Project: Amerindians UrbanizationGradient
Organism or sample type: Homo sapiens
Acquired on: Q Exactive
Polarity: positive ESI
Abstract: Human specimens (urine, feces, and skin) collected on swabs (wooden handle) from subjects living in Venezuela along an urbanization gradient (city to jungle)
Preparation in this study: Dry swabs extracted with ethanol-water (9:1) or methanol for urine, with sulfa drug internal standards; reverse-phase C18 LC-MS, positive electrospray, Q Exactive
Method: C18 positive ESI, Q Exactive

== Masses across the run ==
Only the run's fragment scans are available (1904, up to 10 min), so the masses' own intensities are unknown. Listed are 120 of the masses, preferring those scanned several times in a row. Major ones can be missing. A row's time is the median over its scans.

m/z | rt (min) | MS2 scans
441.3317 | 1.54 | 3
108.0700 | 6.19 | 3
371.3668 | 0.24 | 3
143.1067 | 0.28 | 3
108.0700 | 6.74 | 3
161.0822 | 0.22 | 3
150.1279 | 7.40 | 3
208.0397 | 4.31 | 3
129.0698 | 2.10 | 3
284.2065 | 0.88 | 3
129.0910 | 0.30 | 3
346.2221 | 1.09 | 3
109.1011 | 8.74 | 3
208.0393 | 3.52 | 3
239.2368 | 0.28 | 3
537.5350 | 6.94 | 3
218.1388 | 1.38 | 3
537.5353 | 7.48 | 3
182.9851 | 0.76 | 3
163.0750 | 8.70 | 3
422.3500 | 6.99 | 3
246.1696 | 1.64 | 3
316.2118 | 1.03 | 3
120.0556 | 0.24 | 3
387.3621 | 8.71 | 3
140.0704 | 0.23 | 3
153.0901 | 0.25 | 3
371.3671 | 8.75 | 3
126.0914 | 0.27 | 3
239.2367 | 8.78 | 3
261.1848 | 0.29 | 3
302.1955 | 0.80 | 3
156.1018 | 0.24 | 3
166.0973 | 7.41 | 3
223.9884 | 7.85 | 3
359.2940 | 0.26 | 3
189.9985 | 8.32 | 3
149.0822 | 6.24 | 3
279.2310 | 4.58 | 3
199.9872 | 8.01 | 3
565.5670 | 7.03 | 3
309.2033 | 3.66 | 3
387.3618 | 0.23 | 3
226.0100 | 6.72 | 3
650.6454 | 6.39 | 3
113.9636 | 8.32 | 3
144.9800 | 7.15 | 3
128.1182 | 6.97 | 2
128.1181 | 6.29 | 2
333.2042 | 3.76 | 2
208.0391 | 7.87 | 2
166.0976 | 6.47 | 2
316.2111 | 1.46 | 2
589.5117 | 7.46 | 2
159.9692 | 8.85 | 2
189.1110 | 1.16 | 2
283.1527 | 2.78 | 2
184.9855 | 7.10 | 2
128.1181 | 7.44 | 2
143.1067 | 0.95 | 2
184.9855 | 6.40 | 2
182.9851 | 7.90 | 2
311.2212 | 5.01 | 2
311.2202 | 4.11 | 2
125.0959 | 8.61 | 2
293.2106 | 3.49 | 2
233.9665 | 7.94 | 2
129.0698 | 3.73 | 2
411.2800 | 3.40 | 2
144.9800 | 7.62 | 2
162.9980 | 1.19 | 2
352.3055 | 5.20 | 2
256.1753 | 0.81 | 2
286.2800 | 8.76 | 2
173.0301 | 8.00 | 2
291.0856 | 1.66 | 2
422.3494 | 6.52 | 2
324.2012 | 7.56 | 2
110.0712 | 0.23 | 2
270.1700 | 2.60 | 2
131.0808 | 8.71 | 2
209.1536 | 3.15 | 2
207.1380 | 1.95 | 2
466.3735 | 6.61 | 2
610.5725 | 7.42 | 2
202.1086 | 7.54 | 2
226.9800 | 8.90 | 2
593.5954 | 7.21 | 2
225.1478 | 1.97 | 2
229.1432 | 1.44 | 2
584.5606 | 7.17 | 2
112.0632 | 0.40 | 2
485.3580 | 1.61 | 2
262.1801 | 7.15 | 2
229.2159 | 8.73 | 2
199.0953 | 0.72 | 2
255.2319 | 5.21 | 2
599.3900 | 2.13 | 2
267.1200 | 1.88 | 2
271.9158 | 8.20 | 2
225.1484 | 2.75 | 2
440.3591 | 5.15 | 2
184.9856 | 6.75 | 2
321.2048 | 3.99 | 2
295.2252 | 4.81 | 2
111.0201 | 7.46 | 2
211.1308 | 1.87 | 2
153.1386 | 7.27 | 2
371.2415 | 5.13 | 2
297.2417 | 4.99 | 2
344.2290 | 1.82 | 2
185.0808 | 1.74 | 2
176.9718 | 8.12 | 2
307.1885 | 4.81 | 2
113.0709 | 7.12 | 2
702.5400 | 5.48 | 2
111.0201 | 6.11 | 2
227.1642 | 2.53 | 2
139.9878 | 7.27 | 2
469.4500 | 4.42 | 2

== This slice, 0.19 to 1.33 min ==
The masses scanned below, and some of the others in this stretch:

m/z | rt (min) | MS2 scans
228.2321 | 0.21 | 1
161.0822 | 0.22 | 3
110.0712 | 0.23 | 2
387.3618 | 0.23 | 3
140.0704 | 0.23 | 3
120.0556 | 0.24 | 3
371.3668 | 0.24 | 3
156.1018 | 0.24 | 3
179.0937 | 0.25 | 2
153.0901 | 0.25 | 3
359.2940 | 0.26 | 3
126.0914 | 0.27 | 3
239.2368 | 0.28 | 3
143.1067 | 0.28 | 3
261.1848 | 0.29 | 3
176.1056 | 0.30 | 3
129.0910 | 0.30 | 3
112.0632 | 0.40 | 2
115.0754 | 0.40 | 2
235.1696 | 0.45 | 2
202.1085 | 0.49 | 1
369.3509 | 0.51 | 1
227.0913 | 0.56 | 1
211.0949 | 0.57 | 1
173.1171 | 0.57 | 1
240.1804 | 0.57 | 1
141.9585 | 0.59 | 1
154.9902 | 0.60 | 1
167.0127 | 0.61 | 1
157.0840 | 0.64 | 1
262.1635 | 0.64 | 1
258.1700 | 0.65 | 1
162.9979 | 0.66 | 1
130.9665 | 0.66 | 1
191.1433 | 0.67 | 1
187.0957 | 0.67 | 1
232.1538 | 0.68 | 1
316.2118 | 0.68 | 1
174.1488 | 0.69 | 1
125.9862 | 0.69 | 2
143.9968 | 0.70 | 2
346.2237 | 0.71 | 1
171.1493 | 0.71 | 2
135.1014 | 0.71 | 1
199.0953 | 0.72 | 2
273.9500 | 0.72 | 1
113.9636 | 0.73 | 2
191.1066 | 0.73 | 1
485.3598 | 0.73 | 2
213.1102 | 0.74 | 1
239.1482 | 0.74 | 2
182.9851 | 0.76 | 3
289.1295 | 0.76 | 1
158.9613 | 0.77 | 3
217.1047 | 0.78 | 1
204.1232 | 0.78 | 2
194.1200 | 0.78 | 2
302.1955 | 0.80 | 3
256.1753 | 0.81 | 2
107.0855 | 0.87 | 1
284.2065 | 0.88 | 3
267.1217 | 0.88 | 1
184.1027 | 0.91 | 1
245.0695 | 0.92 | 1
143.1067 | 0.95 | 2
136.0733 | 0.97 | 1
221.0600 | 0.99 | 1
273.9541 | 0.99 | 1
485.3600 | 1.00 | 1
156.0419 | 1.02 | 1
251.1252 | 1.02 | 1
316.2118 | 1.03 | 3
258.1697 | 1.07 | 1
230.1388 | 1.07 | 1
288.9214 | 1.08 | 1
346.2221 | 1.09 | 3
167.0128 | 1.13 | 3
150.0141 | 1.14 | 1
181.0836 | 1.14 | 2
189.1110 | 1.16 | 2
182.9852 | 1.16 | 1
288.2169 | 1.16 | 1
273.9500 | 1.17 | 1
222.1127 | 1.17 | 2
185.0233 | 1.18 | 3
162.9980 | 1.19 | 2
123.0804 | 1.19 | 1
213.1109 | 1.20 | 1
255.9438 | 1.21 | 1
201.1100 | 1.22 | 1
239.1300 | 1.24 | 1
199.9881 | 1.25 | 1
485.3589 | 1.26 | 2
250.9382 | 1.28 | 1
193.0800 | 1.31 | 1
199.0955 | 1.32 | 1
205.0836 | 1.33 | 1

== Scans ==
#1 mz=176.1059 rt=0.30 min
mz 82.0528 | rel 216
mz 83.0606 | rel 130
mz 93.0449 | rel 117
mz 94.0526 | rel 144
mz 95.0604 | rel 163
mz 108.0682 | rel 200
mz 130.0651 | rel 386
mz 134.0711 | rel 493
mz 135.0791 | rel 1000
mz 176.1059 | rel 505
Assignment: Best ion formula, uncertain: C9H15NNaO+. Another ion of the same compound would help confirm this.
Annotated peaks:
176.1059 = C9H15NNaO+ precursor
135.0791 = C7H12NaO+ (C2H3N lost)

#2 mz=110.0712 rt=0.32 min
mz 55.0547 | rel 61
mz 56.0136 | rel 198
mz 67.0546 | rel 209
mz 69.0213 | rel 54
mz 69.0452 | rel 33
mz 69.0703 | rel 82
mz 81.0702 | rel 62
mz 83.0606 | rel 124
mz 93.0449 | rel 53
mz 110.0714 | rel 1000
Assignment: C5H8N3+; most likely C5H7N3 as [M+H]+. No structure assigned.

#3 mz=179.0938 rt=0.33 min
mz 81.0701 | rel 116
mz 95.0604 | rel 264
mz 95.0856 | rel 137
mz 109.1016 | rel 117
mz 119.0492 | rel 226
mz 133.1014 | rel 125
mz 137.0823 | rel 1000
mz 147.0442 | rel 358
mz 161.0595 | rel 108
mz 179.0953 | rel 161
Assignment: Best ion formula, uncertain: C8H11N4O+. This scan alone may not settle the call.
Annotated peaks:
161.0595 = C8H7N3O+•
137.0823 = C6H9N4+ (C2H2O lost)
95.0604 = C5H7N2+ (C3H4N2O lost)
81.0701 = C6H9+ (C2H2N4O lost)

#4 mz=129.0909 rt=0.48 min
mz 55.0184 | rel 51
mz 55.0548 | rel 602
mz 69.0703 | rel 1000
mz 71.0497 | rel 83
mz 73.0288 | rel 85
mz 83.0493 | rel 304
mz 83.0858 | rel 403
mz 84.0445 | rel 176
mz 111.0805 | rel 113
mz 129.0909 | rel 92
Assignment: C7H13O2+; most likely C7H12O2 as [M+H]+. No structure assigned.
Annotated peaks:
129.0909 = C7H13O2+ precursor
111.0805 = C7H11O+ (H2O lost)
83.0858 = C6H11+ (CH2O2 lost)
83.0493 = C5H7O+ (C2H6O lost)
73.0288 = C3H5O2+ (C4H8 lost)
71.0497 = C4H7O+ (C3H6O lost)
69.0703 = C5H9+ (C2H4O2 lost)
55.0548 = C4H7+ (C3H6O2 lost)
55.0184 = C3H3O+ (C4H10O lost)

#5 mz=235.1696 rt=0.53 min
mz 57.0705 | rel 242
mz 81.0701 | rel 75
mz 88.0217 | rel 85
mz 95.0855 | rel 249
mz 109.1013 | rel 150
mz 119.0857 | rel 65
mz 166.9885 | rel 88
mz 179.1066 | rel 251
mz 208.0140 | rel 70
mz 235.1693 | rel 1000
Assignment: C15H23O2+; most likely C15H22O2 as [M+H]+. No structure assigned.
Annotated peaks:
235.1693 = C15H23O2+ precursor
179.1066 = C11H15O2+ (C4H8 lost)
119.0857 = C9H11+
109.1013 = C8H13+
95.0855 = C7H11+
81.0701 = C6H9+
57.0705 = C4H9+

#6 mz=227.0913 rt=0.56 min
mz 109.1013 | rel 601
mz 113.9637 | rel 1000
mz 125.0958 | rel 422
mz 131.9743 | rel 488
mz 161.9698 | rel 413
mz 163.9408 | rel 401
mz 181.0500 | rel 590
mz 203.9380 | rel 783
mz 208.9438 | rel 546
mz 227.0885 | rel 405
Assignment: Best ion formula, uncertain: C11H15O5+. This scan alone may not settle the call.

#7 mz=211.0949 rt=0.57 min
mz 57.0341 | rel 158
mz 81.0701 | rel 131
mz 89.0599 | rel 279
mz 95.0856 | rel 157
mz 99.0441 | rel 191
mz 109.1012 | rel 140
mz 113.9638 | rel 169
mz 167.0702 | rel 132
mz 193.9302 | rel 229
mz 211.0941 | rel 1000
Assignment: Fragments with one fitting formula: 109.1012 C8H13+, 95.0856 C7H11+, 89.0599 C4H9O2+, 81.0701 C6H9+, 57.0341 C3H5O+. Often a marker: 89.0599 (polyethylene glycol unit); isomers are possible.

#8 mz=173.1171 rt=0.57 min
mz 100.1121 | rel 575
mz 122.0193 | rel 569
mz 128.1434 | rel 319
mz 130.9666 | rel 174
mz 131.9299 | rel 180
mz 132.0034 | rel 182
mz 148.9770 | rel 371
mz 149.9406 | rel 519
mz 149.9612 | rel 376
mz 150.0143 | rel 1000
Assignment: Best ion formula, uncertain: C9H17O3+. This scan alone may not settle the call. Much of the strong signal is not assigned to this ion.

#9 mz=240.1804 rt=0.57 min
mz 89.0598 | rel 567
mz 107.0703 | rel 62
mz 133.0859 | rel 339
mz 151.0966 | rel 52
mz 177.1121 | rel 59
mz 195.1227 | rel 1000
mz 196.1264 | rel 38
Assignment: [M+NH4]+ of C10H22O5, probably 3,6,9,12-Tetraoxatetradecan-1-ol, CCOCCOCCOCCOCCO.
Structure candidates for C10H22O5 [M+NH4]+, most likely first:
3,6,9,12-Tetraoxatetradecan-1-ol, CCOCCOCCOCCOCCO 0.73
not listed 0.27
Annotated peaks:
195.1227 = C8H19O5+ (C2H7N lost)
177.1121 = C8H17O4+
151.0966 = C6H15O4+ (*OCCOCCOCCO)
107.0703 = C4H11O3+ (*OCCOCCO)
89.0598 = C4H9O2+

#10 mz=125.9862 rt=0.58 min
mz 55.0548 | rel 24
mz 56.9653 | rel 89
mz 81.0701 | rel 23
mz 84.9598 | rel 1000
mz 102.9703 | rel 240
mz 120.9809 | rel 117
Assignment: Likely calcium adduct ion: CaC3H4NO2+.

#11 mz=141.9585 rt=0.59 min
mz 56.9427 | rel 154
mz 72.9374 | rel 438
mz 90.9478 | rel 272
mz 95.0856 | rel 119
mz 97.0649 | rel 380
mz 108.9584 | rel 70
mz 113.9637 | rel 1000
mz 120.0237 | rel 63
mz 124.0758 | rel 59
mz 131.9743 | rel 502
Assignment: Likely iron adduct ion: FeC3H4NO2+.

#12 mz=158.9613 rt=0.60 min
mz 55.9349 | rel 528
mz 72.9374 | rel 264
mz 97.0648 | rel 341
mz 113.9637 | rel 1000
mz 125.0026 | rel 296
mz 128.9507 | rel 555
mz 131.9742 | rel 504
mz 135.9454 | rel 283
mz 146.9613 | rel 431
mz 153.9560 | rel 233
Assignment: Likely salt cluster ion.

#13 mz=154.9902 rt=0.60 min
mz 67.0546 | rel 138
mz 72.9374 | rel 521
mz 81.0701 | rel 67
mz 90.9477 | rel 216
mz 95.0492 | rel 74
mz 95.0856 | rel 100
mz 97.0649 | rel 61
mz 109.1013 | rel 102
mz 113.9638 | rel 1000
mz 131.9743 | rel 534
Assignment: Likely inorganic or metal-containing ion.

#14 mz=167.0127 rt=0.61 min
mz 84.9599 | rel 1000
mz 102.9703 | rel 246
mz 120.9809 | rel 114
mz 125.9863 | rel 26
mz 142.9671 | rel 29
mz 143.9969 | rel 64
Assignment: Likely inorganic or metal-containing ion.

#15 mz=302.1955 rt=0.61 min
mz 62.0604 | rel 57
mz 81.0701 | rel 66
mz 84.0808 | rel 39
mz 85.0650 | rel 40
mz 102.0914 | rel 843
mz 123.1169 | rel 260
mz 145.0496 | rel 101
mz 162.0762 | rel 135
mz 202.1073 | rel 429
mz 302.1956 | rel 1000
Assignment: Tentatively CC1(C)CC(OC(=O)CCC(=O)O)CC(C)(C)N1CCO or a related isomer (C15H27NO5, [M+H]+).
Annotated peaks:
302.1956 = C15H28NO5+ precursor
202.1073 = C9H16NO4+
162.0762 = C6H12NO4+
145.0496 = C6H9O4+
123.1169 = C9H15+
102.0914 = C5H12NO+
85.0650 = C5H9O+
84.0808 = C5H10N+
81.0701 = C6H9+
62.0604 = C2H8NO+

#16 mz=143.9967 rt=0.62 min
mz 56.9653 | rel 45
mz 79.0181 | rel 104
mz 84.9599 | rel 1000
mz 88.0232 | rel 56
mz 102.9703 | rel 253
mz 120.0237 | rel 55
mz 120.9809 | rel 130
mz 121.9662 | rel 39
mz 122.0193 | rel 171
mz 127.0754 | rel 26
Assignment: Likely inorganic or metal-containing ion.

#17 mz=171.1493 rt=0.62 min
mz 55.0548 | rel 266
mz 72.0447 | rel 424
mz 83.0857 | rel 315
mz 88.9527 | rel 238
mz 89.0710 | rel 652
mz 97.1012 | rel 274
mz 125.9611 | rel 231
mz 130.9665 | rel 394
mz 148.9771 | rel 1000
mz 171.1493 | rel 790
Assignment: Best ion formula, uncertain: C9H19N2O+.
Annotated peaks:
171.1493 = C9H19N2O+ precursor
97.1012 = C7H13+ (C2H6N2O lost)
89.0710 = C3H9N2O+ (C6H10 lost)
83.0857 = C6H11+ (C3H8N2O lost)
72.0447 = C3H6NO+ (C6H13N lost)
55.0548 = C4H7+

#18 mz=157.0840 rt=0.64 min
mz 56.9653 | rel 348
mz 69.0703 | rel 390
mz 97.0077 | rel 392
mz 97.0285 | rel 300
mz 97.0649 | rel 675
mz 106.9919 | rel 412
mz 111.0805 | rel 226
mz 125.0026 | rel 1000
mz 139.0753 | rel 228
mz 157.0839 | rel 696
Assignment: Best ion formula, uncertain: C6H14NaO3+.

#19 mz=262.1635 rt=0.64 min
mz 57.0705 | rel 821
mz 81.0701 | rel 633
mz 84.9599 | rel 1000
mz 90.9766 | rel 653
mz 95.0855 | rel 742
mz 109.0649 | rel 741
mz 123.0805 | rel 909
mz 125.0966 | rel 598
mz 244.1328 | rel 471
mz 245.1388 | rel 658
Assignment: Best ion formula, uncertain: C12H24NO5+. This scan alone may not settle the call.
Annotated peaks:
245.1388 = C12H21O5+ (NH3 lost)
125.0966 = C8H13O+
123.0805 = C8H11O+
109.0649 = C7H9O+
95.0855 = C7H11+
81.0701 = C6H9+
57.0705 = C4H9+

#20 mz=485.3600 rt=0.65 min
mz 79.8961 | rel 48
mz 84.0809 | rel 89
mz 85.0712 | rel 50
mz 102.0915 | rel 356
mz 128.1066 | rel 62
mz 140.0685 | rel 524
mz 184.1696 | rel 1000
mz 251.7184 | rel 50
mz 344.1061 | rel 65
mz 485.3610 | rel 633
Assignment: [M+H]+ of C26H48N2O6; best candidate, uncertain: CC1(C)CC(OC(=O)CCC(=O)OC2CC(C)(C)N(CCO)C(C)(C)C2)CC(C)(C)N1CCO. This scan alone may not settle the call.
Structure candidates for C26H48N2O6 [M+H]+, most likely first:
CC1(C)CC(OC(=O)CCC(=O)OC2CC(C)(C)N(CCO)C(C)(C)C2)CC(C)(C)N1CCO 0.53
CCON1C(C)(C)CC(OC(=O)CCC(=O)OC2CC(C)(C)N(OCC)C(C)(C)C2)CC1(C)C 0.04
not listed 0.43
Annotated peaks:
485.3610 = C26H49N2O6+ precursor
184.1696 = C11H22NO+
128.1066 = C7H14NO+
102.0915 = C5H12NO+
84.0809 = C5H10N+

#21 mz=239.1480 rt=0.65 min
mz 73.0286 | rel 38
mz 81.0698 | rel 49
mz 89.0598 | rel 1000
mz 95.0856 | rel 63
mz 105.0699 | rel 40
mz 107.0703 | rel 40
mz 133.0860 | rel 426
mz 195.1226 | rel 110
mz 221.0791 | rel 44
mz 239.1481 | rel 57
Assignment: [M+H]+ of C10H22O6, probably pentaethylene glycol, OCCOCCOCCOCCOCCO.
Structure candidates for C10H22O6 [M+H]+, most likely first:
pentaethylene glycol, OCCOCCOCCOCCOCCO 0.86
not listed 0.14
Annotated peaks:
239.1481 = C10H23O6+ precursor
195.1226 = C8H19O5+ (C2H4O lost)
133.0860 = C6H13O3+ (*CCOCCOCCO)
107.0703 = C4H11O3+ (*OCCOCCO)
95.0856 = C7H11+
89.0598 = C4H9O2+ (*CCOCCO)
81.0698 = C6H9+

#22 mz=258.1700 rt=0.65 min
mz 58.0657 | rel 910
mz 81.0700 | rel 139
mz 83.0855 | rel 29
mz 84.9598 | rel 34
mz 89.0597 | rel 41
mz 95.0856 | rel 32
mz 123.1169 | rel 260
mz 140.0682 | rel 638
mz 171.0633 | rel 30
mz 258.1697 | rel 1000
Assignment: C13H24NO4+; most likely C13H23NO4 as [M+H]+. No structure assigned.
Structure candidates for C13H23NO4 [M+H]+, most likely first:
4-oxo-4-(2,2,6,6-tetramethylpiperidin-4-yl)oxybutanoic acid, CC1(C)CC(OC(=O)CCC(=O)O)CC(C)(C)N1 0.45
COC(=O)CC(=O)OC1CC(C)(C)NC(C)(C)C1 0.08
not listed 0.47
Annotated peaks:
258.1697 = C13H24NO4+ precursor
123.1169 = C9H15+
89.0597 = C4H9O2+
81.0700 = C6H9+
58.0657 = C3H8N+

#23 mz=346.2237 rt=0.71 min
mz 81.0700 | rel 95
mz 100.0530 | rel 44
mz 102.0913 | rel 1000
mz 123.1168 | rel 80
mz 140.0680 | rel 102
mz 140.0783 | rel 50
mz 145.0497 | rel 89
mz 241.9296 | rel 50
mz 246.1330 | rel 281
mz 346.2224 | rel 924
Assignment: Best ion formula, uncertain: C17H32NO6+.
Annotated peaks:
346.2224 = C17H32NO6+ precursor
246.1330 = C11H20NO5+
145.0497 = C6H9O4+
123.1168 = C9H15+
102.0913 = C5H12NO+
81.0700 = C6H9+

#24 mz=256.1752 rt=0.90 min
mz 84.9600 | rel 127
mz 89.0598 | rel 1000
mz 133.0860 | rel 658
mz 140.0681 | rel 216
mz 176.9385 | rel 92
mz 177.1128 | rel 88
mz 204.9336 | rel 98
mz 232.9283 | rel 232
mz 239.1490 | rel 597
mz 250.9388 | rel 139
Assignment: This mass peaks at the same time as that of scan 21, and together they fit one molecule, C10H22O6, as [M+H]+ there and [M+NH4]+ here. [M+NH4]+ of C10H22O6, probably pentaethylene glycol, OCCOCCOCCOCCOCCO.
Structure candidates for C10H22O6 [M+NH4]+, most likely first:
pentaethylene glycol, OCCOCCOCCOCCOCCO 0.83
not listed 0.17
Annotated peaks:
239.1490 = C10H23O6+ (NH3 lost)
177.1128 = C8H17O4+ (*CCOCCOCCOCCO)
133.0860 = C6H13O3+ (*CCOCCOCCO)
89.0598 = C4H9O2+ (*CCOCCO)

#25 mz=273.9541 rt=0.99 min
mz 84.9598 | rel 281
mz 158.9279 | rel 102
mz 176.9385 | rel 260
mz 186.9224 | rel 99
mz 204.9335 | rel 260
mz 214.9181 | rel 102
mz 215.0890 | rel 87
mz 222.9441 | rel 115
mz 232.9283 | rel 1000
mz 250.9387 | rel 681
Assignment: Likely inorganic or metal-containing ion.

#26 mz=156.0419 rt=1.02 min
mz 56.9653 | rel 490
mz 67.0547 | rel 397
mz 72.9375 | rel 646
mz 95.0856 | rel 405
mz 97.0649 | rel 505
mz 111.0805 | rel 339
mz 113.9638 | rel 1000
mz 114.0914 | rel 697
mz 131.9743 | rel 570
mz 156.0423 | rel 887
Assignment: The ion is C8H7NNaO+. Another ion of the same compound would help confirm this. Much of the strong signal is not assigned to this ion.

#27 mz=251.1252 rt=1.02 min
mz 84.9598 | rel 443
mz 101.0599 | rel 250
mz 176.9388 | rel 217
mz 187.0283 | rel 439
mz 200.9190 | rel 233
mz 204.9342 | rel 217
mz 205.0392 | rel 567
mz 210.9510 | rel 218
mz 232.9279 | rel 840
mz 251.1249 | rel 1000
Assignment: The ion is C12H20NaO4+. Another ion of the same compound would help confirm this. Much of the strong signal is not assigned to this ion.

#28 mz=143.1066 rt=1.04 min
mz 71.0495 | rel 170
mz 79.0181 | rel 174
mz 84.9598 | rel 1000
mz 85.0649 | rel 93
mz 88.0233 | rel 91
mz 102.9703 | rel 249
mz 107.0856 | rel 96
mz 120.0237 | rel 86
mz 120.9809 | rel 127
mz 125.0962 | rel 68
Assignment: The ion is C8H15O2+. Much of the strong signal is not assigned to this ion.

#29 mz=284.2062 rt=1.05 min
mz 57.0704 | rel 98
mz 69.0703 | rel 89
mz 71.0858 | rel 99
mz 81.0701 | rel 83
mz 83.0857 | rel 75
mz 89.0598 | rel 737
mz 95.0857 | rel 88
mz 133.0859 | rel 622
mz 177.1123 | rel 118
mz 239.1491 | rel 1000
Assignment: [M+NH4]+ of C12H26O6; best candidate, uncertain: 3,6,9,12,15-Pentaoxaheptadecan-1-ol, CCOCCOCCOCCOCCOCCO.
Structure candidates for C12H26O6 [M+NH4]+, most likely first:
3,6,9,12,15-Pentaoxaheptadecan-1-ol, CCOCCOCCOCCOCCOCCO 0.51
not listed 0.49
Annotated peaks:
239.1491 = C10H23O6+ (C2H7N lost)
133.0859 = C6H13O3+
95.0857 = C7H11+
89.0598 = C4H9O2+
83.0857 = C6H11+
81.0701 = C6H9+
71.0858 = C5H11+
69.0703 = C5H9+
57.0704 = C4H9+

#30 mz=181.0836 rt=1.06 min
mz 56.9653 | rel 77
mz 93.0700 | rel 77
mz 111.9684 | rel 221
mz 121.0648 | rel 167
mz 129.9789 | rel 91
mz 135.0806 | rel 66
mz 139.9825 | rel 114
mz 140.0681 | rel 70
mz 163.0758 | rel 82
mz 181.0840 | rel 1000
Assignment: Best ion formula, uncertain: C8H14NaO3+. This spectrum alone may not be enough to confirm it.

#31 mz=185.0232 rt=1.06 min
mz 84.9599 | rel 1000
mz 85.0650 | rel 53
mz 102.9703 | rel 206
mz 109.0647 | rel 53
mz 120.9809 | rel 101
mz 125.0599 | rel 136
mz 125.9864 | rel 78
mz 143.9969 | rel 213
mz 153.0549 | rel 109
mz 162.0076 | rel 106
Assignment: Likely calcium adduct ion: CaC5H9N2O3+. This scan alone may not settle the call.

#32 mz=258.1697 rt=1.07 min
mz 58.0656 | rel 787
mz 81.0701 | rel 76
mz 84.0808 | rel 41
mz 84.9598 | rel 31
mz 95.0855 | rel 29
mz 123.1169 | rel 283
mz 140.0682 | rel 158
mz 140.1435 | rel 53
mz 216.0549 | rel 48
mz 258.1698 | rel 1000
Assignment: C13H24NO4+; most likely C13H23NO4 as [M+H]+. No structure assigned.
Structure candidates for C13H23NO4 [M+H]+, most likely first:
4-oxo-4-(2,2,6,6-tetramethylpiperidin-4-yl)oxybutanoic acid, CC1(C)CC(OC(=O)CCC(=O)O)CC(C)(C)N1 0.45
COC(=O)CC(=O)OC1CC(C)(C)NC(C)(C)C1 0.08
not listed 0.47
Annotated peaks:
258.1698 = C13H24NO4+ precursor
140.1435 = C9H18N+
123.1169 = C9H15+
84.0808 = C5H10N+
81.0701 = C6H9+
58.0656 = C3H8N+

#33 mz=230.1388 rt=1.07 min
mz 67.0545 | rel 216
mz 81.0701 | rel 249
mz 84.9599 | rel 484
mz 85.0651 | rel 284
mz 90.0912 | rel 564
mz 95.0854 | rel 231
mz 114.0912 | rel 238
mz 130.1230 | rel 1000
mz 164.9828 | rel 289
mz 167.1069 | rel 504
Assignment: C11H20NO4+; most likely C11H19NO4 as [M+H]+. No structure assigned.
Annotated peaks:
167.1069 = C10H15O2+ (CH5NO2 lost)
130.1230 = C7H16NO+
114.0912 = C6H12NO+
95.0854 = C7H11+
90.0912 = C4H12NO+
85.0651 = C5H9O+
81.0701 = C6H9+
67.0545 = C5H7+

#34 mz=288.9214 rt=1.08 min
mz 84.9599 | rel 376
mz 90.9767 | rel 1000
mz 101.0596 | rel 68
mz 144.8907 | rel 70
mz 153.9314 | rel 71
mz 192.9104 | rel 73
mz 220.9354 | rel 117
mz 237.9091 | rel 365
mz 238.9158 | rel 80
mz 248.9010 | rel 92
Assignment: Likely inorganic or metal-containing ion.

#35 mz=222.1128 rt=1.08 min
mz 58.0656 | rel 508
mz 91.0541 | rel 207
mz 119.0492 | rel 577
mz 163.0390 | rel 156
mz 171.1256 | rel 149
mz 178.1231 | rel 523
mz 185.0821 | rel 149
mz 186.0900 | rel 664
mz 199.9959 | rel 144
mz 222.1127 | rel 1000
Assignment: Best ion formula, uncertain: C12H16NO3+.
Structure candidates for C12H16NO3 [M]+, most likely first:
C[N+](C)(C)CC(=O)c1ccc(C(=O)O)cc1 (in silico) 0.12
C[N+](C)(C)C(C(=O)O)C(=O)c1ccccc1 (in silico) 0.08
not listed 0.80
Annotated peaks:
222.1127 = C12H16NO3+ precursor
178.1231 = C11H16NO+ (CO2 lost)
163.0390 = C9H7O3+ (C3H9N lost)
119.0492 = C8H7O+
91.0541 = C7H7+
58.0656 = C3H8N+

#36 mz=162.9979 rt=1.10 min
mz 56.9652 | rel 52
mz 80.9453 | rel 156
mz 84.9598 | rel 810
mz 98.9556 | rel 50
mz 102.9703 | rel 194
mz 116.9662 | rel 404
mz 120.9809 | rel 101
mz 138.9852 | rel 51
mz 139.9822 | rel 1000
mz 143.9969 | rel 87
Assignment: Likely inorganic or metal-containing ion. This scan alone may not settle the call.

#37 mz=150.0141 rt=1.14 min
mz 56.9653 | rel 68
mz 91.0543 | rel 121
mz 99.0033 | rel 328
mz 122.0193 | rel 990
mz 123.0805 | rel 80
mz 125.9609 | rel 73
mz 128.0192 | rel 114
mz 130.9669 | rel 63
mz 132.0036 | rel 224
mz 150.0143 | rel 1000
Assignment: Losses from the precursor: H2O to 132.0036, CO to 122.0193.

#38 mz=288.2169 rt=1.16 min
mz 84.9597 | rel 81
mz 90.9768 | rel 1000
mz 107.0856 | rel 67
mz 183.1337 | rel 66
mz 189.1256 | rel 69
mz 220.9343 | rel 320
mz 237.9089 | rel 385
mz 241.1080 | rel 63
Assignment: Likely inorganic or metal-containing ion.

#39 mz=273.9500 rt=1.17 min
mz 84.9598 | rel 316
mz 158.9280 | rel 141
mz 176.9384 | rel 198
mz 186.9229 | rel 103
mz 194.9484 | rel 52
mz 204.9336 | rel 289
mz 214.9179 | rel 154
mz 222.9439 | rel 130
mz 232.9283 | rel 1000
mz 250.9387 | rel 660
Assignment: Likely inorganic or metal-containing ion.

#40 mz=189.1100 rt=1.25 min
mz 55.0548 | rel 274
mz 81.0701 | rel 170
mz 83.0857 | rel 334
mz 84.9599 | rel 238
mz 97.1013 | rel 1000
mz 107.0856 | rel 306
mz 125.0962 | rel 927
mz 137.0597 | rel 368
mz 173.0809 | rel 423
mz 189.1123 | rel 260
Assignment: C9H17O4+; most likely C9H16O4 as [M+H]+. No structure assigned.
Annotated peaks:
189.1123 = C9H17O4+ precursor
173.0809 = C8H13O4+ (CH4 lost)
137.0597 = C8H9O2+
125.0962 = C8H13O+ (CH2O2 + H2O lost)
107.0856 = C8H11+
97.1013 = C7H13+ (C2H4O4 lost)
83.0857 = C6H11+
81.0701 = C6H9+
55.0548 = C4H7+

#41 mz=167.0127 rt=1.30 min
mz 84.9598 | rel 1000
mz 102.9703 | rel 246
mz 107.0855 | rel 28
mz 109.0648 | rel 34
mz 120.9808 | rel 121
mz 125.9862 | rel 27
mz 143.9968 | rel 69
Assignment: Likely inorganic or metal-containing ion.

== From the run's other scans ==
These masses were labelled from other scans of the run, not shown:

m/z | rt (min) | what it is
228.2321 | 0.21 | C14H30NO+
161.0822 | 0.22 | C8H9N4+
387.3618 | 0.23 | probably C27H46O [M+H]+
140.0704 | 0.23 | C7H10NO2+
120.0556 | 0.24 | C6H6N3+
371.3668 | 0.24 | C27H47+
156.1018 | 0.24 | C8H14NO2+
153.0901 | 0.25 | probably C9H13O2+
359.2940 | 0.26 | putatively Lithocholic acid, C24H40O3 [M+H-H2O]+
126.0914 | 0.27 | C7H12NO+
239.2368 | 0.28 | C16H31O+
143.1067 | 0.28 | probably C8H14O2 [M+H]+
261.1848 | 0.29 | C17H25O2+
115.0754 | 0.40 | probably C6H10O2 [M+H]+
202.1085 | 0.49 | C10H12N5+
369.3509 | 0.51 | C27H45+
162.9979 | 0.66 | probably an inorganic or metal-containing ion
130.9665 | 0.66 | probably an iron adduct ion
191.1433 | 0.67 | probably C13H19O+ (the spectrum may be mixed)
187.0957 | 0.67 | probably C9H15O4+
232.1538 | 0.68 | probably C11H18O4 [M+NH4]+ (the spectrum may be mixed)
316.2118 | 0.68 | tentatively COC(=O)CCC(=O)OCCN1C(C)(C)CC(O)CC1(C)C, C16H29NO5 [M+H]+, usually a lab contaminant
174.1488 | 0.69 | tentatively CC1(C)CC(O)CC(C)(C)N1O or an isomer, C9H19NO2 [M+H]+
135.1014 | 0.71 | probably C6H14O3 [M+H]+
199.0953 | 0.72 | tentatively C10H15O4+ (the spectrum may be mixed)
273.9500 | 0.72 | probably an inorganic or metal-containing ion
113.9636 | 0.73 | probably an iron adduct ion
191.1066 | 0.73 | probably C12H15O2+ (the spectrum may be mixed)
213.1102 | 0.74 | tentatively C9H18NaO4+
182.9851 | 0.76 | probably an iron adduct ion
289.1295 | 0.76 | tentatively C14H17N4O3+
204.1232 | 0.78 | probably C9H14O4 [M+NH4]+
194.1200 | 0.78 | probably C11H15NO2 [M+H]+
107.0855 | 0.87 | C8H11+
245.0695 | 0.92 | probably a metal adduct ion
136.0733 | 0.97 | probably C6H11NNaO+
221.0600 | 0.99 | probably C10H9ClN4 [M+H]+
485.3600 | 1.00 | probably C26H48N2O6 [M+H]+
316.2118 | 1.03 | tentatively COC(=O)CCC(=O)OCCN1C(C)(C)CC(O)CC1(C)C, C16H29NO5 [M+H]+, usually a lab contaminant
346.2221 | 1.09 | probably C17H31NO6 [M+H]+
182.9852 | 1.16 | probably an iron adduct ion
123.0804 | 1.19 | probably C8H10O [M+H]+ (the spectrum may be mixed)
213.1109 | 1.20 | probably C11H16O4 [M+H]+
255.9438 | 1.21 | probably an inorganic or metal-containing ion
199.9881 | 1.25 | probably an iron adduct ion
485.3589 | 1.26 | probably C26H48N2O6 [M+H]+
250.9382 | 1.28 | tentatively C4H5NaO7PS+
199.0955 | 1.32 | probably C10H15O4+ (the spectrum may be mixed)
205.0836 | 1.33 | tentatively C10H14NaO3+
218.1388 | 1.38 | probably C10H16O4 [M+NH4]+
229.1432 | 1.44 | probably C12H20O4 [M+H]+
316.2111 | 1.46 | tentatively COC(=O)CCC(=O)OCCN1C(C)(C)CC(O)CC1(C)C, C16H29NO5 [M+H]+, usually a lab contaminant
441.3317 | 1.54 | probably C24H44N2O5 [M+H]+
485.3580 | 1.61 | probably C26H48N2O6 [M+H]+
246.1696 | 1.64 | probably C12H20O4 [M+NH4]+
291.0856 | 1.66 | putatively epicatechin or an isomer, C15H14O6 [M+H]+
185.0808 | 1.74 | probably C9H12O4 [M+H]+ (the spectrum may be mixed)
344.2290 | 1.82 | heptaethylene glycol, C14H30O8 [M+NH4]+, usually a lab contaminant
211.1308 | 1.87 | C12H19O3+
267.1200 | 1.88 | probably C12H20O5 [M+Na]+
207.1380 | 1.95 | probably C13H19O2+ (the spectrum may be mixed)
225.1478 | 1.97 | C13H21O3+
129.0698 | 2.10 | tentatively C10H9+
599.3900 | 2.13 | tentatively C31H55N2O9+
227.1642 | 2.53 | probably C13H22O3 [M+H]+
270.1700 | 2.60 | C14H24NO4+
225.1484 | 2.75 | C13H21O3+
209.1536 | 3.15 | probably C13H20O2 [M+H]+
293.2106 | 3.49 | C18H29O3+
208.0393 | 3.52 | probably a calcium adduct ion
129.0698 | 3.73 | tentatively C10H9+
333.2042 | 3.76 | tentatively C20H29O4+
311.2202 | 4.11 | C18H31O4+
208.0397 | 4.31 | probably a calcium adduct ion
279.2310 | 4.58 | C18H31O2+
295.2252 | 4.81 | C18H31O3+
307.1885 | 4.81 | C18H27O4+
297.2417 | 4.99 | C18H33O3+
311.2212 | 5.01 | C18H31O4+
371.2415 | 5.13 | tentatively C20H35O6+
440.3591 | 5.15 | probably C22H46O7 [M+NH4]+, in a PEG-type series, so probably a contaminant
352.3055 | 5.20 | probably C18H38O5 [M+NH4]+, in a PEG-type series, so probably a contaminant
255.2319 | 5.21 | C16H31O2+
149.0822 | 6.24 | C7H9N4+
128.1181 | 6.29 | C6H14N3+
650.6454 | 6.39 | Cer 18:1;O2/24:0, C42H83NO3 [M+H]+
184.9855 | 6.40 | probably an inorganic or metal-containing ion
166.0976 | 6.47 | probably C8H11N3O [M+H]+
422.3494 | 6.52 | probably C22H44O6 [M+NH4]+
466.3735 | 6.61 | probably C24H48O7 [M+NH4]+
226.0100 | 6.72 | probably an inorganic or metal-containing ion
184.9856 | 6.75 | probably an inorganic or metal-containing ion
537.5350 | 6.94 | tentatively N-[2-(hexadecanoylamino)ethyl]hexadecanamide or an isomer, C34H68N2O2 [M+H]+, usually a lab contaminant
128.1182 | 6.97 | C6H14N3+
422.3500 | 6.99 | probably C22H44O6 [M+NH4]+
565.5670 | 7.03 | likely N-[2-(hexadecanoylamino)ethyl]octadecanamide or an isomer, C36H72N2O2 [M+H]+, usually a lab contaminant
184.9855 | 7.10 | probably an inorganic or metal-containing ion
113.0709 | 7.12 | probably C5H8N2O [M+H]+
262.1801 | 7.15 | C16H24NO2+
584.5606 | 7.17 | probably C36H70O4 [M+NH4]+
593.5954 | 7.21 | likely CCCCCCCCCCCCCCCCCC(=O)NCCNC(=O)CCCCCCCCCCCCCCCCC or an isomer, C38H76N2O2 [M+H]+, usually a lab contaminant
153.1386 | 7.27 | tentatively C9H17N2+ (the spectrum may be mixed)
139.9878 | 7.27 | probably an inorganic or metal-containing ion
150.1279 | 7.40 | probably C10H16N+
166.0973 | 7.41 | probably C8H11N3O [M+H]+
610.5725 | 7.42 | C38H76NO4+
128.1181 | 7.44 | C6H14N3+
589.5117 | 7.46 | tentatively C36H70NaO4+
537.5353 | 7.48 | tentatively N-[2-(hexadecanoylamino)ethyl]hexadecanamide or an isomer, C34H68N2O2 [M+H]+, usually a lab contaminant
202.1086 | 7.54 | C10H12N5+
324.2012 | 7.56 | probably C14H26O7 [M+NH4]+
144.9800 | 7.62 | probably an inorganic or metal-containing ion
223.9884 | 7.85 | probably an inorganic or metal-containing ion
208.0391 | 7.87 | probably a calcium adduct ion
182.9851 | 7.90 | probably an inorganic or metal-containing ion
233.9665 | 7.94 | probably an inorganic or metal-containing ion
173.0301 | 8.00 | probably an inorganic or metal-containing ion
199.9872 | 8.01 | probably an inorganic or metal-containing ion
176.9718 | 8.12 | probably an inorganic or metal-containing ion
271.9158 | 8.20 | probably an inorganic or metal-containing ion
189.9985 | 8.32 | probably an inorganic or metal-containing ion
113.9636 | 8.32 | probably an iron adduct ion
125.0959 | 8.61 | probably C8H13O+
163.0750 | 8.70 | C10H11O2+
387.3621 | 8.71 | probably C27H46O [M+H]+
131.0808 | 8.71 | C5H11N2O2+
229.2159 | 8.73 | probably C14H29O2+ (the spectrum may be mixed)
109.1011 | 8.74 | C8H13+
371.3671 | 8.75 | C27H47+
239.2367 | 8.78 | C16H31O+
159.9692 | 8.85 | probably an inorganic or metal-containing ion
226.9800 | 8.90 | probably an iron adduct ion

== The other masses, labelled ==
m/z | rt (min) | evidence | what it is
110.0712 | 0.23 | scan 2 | probably C5H7N3 [M+H]+
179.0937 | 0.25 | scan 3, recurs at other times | tentatively C8H11N4O+ (perhaps background, or a peak's tail)
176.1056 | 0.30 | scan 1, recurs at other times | tentatively C9H15NNaO+ (perhaps background, or a peak's tail)
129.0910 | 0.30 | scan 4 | probably C7H12O2 [M+H]+
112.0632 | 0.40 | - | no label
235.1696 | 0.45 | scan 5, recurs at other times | probably C15H22O2 [M+H]+ (perhaps background, or a peak's tail)
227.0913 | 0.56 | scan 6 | tentatively C11H15O5+
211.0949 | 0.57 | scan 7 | no label
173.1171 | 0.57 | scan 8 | tentatively C9H17O3+ (the spectrum may be mixed)
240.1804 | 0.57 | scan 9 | likely 3,6,9,12-Tetraoxatetradecan-1-ol, C10H22O5 [M+NH4]+, usually a lab contaminant
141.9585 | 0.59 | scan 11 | probably an iron adduct ion
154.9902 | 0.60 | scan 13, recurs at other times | probably an inorganic or metal-containing ion (perhaps background, or a peak's tail)
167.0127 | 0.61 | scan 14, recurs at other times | probably an inorganic or metal-containing ion (perhaps background, or a peak's tail)
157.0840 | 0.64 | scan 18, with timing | probably [M+Na]+ of the molecule that gives 135.1014 (C6H14O3)
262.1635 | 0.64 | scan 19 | tentatively C12H24NO5+
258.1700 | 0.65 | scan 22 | probably C13H23NO4 [M+H]+
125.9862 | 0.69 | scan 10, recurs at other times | probably a calcium adduct ion (perhaps background, or a peak's tail)
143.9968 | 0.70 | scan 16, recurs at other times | probably an inorganic or metal-containing ion (perhaps background, or a peak's tail)
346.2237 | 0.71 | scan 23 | tentatively C17H32NO6+
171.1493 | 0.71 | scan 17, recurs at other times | tentatively C9H19N2O+ (perhaps background, or a peak's tail)
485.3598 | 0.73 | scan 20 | tentatively CC1(C)CC(OC(=O)CCC(=O)OC2CC(C)(C)N(CCO)C(C)(C)C2)CC(C)(C)N1CCO, C26H48N2O6 [M+H]+, usually a lab contaminant
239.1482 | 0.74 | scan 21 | likely pentaethylene glycol, C10H22O6 [M+H]+, usually a lab contaminant
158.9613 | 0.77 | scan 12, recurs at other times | probably a salt cluster ion (perhaps background, or a peak's tail)
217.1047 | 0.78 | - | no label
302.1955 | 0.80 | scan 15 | tentatively CC1(C)CC(OC(=O)CCC(=O)O)CC(C)(C)N1CCO or an isomer, C15H27NO5 [M+H]+, usually a lab contaminant
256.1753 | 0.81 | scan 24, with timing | probably [M+NH4]+ of the molecule that gives 239.1482 (likely pentaethylene glycol), usually a lab contaminant
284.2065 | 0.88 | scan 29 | tentatively 3,6,9,12,15-Pentaoxaheptadecan-1-ol, C12H26O6 [M+NH4]+, usually a lab contaminant
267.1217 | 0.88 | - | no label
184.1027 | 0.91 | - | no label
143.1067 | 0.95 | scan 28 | probably C8H15O2+ (the spectrum may be mixed)
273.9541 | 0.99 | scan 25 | probably an inorganic or metal-containing ion
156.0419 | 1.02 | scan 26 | probably C8H7NNaO+ (the spectrum may be mixed)
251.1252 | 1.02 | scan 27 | probably C12H20NaO4+ (the spectrum may be mixed)
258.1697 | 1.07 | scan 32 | probably C13H23NO4 [M+H]+
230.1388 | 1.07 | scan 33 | probably C11H19NO4 [M+H]+
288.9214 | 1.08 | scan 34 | probably an inorganic or metal-containing ion
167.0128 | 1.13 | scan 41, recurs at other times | probably an inorganic or metal-containing ion (perhaps background, or a peak's tail)
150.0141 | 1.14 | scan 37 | no label
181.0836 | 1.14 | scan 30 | tentatively C8H14NaO3+
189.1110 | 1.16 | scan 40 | probably C9H16O4 [M+H]+
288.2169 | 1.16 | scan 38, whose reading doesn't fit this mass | no label
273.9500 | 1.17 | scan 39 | probably an inorganic or metal-containing ion
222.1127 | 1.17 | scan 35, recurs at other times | tentatively C12H16NO3+ (perhaps background, or a peak's tail)
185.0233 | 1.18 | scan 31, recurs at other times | probably a calcium adduct ion (perhaps background, or a peak's tail)
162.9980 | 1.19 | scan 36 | probably an inorganic or metal-containing ion
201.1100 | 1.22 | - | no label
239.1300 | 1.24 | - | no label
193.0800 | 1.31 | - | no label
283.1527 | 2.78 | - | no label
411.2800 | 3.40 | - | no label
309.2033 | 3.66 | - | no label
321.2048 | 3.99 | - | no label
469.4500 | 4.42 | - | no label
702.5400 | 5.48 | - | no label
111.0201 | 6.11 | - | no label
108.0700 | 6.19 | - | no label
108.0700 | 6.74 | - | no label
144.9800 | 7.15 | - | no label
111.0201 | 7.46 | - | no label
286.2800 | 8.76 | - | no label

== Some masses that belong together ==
- At 0.71 min, 2 masses probably come from one molecule, C6H14O3: 135.1014 [M+H]+ and 157.0840 [M+Na]+.
- At 0.74 min, 2 masses probably come from one molecule, likely pentaethylene glycol (C10H22O6), usually a lab contaminant: 239.1482 [M+H]+ and 256.1753 [M+NH4]+.